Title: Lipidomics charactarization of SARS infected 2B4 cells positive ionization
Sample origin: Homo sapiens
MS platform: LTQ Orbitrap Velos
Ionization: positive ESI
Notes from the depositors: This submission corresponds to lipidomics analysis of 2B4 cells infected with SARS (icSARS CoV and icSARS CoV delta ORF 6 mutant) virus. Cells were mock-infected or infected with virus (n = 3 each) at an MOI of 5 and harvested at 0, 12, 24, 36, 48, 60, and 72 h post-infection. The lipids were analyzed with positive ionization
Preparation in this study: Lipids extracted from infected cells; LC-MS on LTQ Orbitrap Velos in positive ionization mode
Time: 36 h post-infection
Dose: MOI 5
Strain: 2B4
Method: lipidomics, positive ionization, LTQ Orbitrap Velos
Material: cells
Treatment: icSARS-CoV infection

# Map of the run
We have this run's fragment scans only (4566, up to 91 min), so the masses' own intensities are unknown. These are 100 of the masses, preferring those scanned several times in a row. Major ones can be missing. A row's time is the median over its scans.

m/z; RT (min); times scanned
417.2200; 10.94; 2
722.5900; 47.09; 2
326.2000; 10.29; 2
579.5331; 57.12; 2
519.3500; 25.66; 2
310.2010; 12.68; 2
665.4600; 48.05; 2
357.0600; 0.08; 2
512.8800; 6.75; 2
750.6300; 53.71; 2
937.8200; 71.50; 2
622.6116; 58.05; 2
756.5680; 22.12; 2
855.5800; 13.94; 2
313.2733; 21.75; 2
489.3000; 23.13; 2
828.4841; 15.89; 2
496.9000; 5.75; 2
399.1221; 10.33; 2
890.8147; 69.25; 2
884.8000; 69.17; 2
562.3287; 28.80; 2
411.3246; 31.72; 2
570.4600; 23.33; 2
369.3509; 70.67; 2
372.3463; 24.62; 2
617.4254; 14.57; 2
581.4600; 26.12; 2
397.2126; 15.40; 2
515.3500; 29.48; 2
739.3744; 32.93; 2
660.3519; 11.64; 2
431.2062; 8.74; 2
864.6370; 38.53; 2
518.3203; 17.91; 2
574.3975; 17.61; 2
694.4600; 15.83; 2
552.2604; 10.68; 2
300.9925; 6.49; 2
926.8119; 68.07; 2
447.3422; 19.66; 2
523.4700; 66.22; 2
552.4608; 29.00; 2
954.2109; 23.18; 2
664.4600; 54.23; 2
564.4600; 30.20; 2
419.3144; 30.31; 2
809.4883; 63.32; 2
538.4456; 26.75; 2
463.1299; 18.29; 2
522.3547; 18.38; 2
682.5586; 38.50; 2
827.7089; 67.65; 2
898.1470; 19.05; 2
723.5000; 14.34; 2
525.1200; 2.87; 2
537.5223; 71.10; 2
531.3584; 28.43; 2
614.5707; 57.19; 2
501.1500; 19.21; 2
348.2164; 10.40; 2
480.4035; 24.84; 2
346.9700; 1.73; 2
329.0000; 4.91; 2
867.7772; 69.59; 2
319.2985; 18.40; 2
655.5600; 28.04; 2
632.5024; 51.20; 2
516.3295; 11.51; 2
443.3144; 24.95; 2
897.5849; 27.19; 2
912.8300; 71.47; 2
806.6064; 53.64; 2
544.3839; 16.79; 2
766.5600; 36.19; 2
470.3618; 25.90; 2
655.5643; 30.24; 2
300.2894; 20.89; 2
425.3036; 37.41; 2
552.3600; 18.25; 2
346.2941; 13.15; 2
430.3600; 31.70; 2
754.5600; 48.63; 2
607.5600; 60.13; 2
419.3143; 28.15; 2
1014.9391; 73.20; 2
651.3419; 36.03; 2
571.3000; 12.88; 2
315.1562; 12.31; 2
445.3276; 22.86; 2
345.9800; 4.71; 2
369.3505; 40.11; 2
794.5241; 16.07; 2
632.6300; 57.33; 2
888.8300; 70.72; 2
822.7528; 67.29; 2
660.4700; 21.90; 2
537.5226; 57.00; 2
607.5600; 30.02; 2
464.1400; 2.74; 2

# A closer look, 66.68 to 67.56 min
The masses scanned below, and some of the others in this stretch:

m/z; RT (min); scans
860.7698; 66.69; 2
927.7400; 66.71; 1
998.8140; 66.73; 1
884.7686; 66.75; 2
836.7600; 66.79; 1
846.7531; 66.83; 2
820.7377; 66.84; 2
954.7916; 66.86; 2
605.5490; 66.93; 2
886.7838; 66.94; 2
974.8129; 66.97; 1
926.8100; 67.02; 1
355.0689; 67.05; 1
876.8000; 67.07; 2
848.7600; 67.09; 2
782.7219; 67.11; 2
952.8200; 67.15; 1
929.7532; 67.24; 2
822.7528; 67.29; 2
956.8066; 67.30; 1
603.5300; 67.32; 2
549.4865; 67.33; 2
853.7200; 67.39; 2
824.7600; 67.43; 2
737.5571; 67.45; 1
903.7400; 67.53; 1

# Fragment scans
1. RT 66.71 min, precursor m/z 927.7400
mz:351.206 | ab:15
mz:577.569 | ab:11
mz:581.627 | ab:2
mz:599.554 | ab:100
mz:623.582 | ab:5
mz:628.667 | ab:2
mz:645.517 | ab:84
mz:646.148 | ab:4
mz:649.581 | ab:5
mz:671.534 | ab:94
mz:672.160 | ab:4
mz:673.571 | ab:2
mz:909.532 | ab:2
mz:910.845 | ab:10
Tentative composition C59H100NaO6+.
Assigned peaks: 671.534 = C44H72NaO3+

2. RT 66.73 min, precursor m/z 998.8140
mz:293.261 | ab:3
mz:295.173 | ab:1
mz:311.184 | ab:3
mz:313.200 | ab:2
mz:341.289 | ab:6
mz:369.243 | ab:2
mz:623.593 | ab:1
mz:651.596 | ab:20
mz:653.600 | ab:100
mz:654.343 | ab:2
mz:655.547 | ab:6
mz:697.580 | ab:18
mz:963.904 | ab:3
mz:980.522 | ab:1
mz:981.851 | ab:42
Tentative composition C65H108NO6+.
Assigned peaks: 697.580 = C48H75NO2+• | 655.547 = C46H71O2+ | 653.600 = C48H77+ | 651.596 = C44H77NO2+•

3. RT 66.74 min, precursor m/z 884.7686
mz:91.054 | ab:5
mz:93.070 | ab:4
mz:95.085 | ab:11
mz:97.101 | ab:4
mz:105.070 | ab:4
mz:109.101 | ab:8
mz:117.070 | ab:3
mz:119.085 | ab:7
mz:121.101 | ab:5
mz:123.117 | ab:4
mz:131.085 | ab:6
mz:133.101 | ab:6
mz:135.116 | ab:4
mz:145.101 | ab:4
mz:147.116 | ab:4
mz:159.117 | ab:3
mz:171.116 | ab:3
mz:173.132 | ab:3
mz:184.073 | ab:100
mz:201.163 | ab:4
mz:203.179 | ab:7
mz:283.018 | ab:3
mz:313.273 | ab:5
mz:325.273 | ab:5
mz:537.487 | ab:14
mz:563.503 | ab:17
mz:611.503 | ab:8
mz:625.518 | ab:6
By mass alone: 133.101 C10H13+, 131.085 C10H11+, 119.085 C9H11+, 109.101 C8H13+, 95.085 C7H11+.

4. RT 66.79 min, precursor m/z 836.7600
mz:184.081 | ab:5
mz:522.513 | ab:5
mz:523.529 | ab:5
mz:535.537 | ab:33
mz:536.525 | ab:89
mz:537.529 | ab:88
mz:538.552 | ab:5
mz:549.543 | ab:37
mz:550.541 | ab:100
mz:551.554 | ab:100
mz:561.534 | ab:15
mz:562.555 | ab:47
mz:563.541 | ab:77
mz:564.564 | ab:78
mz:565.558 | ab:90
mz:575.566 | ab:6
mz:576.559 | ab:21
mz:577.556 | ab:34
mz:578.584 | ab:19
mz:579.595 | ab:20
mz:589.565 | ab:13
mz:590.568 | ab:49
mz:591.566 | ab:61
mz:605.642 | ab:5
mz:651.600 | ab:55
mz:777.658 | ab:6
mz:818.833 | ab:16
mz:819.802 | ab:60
Tentative composition C52H100NO6+. What was isolated is the M+2 isotope of that ion.

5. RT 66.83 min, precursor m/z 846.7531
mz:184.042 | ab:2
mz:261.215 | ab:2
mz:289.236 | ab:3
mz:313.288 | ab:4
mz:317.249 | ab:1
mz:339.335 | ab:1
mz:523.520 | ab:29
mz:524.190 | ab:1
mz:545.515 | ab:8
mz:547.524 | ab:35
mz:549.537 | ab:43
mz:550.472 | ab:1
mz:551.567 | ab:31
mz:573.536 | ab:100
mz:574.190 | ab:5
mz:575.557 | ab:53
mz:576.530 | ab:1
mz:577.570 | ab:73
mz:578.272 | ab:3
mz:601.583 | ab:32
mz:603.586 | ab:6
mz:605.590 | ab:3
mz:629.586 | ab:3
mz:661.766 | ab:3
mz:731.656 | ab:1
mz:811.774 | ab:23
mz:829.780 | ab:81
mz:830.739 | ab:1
Tentative composition C53H100NO6+.

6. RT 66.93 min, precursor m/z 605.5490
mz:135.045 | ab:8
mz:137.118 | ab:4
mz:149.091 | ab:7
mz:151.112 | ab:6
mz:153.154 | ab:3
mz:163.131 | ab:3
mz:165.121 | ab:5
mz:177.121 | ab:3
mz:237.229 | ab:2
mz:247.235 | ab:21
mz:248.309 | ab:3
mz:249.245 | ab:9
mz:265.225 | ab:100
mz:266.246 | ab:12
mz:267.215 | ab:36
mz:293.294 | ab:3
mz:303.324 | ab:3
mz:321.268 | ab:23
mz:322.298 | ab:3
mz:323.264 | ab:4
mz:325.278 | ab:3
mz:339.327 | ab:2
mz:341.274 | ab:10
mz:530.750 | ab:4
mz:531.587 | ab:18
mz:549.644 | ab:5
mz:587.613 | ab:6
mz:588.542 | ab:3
Ion formula C39H73O4+; adduct and structure open. This scan alone may not settle the call. Some main peaks are unassigned, so the spectrum may be mixed.

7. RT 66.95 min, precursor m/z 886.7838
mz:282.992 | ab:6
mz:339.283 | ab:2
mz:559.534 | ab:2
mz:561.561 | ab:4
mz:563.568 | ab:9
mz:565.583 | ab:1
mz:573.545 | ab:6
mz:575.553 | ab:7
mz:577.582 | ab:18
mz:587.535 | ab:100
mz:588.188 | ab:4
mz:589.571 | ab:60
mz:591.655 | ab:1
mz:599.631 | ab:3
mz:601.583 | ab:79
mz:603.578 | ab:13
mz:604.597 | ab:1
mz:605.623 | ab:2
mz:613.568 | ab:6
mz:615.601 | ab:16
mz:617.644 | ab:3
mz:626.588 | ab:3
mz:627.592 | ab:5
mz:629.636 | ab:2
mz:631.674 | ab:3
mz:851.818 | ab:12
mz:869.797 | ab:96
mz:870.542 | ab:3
Tentative composition C56H104NO6+.

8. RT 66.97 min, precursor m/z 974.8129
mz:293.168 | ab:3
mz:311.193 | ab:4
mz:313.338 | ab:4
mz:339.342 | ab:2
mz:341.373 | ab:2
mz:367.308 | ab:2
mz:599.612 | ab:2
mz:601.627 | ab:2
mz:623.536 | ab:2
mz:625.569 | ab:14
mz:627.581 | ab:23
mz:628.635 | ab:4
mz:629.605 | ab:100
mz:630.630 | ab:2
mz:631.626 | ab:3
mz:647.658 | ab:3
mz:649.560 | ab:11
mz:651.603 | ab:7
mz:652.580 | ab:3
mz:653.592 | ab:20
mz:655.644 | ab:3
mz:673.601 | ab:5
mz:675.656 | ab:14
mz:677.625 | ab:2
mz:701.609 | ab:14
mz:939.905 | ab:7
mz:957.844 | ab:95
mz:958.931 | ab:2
Tentative composition C63H108NO6+. This scan alone may not settle the call.
Assigned peaks: 701.609 = C45H81O5+ | 649.560 = C40H75NO5+• | 629.605 = C39H81O5+ | 625.569 = C46H73+

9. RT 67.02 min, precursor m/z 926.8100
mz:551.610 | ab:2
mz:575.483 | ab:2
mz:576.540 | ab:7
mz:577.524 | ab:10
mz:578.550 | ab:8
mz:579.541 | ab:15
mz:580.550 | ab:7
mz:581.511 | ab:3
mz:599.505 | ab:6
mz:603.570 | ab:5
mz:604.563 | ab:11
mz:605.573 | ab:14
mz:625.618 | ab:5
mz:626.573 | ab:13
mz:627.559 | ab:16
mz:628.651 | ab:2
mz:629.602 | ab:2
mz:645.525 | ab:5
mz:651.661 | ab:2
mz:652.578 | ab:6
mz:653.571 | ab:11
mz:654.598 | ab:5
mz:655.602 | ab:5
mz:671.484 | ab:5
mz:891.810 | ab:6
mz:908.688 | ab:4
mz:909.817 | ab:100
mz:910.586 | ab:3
Tentative composition C59H106NO6+. What was isolated is the M+2 isotope of that ion.

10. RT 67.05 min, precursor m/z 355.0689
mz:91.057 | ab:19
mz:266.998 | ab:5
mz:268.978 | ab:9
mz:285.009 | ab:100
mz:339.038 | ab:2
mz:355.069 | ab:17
Reads as siloxane background ion.

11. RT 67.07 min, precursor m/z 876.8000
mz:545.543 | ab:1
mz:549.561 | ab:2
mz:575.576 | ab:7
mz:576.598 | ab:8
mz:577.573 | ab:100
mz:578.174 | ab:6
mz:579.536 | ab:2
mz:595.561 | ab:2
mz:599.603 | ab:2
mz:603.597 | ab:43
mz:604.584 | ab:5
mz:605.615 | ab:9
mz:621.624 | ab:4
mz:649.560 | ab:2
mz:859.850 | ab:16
Ion formula C55H106NO6+; adduct and structure open. This scan alone may not settle the call.

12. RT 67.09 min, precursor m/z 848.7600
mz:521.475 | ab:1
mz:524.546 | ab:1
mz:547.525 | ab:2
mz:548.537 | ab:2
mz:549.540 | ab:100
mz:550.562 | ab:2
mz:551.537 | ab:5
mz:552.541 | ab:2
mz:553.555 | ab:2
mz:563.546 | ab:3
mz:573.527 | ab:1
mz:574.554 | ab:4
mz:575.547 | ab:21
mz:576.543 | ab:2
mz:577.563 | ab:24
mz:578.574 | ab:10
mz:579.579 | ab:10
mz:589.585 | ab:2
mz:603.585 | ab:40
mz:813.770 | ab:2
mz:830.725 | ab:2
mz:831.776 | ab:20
Ion formula C53H100NO6+; adduct and structure open. What was isolated is the M+2 isotope of that ion.

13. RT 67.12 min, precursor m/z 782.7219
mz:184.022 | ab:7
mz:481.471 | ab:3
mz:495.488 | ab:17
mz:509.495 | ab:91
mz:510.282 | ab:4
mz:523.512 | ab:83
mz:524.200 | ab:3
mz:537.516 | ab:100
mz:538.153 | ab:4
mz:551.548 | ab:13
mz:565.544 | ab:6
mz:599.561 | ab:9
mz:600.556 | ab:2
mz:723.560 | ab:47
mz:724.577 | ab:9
Tentative composition C48H96NO6+.

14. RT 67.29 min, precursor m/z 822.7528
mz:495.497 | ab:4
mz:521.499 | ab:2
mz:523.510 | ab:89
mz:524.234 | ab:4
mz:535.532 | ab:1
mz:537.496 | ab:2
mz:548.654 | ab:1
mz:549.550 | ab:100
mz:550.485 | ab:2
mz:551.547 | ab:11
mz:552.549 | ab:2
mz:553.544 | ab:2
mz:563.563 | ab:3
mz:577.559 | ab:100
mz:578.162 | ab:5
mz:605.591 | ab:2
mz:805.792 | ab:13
Tentative composition C51H100NO6+.
Assigned peaks: 523.510 = C34H67O3+

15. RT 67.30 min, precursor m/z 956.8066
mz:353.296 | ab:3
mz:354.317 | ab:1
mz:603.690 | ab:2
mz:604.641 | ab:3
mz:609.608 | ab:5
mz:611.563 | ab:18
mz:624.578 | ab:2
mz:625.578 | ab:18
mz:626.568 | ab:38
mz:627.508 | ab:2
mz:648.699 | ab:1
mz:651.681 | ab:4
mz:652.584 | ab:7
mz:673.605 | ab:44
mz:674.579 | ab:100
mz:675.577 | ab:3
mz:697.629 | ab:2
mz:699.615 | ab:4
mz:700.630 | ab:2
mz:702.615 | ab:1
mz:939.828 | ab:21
Tentative composition C63H106NO5+. This scan alone may not settle the call.

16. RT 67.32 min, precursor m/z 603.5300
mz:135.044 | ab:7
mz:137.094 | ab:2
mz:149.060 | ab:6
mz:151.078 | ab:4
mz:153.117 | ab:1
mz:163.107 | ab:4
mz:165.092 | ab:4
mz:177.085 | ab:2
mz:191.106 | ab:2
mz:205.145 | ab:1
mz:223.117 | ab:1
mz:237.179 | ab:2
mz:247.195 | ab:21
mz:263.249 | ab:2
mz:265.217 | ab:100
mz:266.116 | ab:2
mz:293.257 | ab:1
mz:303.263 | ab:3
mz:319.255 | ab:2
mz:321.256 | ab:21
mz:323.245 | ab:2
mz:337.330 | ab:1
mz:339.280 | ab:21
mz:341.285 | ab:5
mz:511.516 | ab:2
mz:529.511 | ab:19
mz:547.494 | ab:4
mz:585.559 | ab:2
Tentative composition C39H71O4+. This scan alone may not settle the call.
Assigned peaks: 321.256 = C24H33+ | 265.217 = C17H29O2+ | 149.060 = C9H9O2+ | 135.044 = C8H7O2+

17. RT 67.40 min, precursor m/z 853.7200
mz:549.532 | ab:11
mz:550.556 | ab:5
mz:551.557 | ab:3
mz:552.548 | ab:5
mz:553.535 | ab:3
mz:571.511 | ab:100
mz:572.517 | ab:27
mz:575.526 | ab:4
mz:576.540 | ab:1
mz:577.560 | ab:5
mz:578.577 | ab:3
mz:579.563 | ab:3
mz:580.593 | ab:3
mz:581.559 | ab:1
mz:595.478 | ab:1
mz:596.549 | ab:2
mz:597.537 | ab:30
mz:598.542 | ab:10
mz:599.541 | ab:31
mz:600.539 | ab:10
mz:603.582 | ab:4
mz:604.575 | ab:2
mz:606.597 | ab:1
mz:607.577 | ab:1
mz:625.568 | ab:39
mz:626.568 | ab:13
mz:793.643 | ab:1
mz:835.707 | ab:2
Ion formula C53H98NaO6+; adduct and structure open. This scan alone may not settle the call.

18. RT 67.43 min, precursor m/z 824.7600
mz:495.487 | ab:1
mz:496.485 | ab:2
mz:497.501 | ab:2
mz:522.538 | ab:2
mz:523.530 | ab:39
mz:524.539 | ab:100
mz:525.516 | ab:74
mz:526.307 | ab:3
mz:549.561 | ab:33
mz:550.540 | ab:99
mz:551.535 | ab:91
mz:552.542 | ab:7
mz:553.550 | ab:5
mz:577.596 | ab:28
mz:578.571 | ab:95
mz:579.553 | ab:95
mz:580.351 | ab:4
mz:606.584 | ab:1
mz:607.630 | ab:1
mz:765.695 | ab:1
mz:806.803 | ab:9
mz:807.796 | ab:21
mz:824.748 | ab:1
Tentative composition C51H100NO6+. What was isolated is the M+2 isotope of that ion.

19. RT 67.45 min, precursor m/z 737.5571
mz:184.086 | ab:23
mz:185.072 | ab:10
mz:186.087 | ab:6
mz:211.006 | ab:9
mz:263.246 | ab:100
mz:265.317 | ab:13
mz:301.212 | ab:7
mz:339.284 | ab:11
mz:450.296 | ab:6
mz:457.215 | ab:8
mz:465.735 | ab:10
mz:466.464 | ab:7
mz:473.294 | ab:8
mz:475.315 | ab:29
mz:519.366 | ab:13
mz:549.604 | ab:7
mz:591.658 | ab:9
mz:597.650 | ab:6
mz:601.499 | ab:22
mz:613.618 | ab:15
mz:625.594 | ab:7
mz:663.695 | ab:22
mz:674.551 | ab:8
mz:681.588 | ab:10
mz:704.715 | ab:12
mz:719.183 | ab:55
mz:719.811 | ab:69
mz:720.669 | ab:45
Tentative composition C42H78N2O6P+. This scan alone may not settle the call.

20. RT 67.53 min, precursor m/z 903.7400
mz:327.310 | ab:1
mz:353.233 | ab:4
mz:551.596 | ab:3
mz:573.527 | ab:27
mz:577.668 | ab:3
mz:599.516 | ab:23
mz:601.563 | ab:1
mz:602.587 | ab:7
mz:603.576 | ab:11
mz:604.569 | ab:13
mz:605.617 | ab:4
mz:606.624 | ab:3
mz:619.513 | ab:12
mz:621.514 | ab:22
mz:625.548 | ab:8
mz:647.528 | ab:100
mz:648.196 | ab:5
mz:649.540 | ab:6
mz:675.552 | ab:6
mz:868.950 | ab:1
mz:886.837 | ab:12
Ion formula C57H100NaO6+; adduct and structure open. This scan alone may not settle the call.

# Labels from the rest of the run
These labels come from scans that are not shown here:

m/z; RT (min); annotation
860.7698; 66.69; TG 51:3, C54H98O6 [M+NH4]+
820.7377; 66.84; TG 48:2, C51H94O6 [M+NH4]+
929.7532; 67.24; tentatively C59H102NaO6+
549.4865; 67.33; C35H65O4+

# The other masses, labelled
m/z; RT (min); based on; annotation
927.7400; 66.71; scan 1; tentatively C59H100NaO6+
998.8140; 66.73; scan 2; tentatively C65H108NO6+
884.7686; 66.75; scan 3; unassigned
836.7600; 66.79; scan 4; perhaps an isotope peak of C52H100NO6+
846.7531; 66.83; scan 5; tentatively C53H100NO6+
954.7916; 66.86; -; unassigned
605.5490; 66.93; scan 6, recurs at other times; probably C39H73O4+ (the spectrum may be mixed) (perhaps background, or a peak's tail)
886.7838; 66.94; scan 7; tentatively C56H104NO6+
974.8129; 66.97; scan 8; tentatively C63H108NO6+
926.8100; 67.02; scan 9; perhaps an isotope peak of C59H106NO6+
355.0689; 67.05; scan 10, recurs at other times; probably a siloxane background ion (perhaps background, or a peak's tail)
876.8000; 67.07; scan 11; probably C55H106NO6+
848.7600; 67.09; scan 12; perhaps an isotope peak of C53H100NO6+
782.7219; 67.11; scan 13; tentatively C48H96NO6+
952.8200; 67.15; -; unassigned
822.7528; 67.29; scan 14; tentatively C51H100NO6+
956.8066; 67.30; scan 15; tentatively C63H106NO5+
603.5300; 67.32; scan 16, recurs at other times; tentatively C39H71O4+ (perhaps background, or a peak's tail)
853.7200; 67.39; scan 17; probably C53H98NaO6+
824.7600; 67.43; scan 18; perhaps an isotope peak of C51H100NO6+
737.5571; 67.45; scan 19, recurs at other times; tentatively C42H78N2O6P+ (perhaps background, or a peak's tail)
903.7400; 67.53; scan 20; probably C57H100NaO6+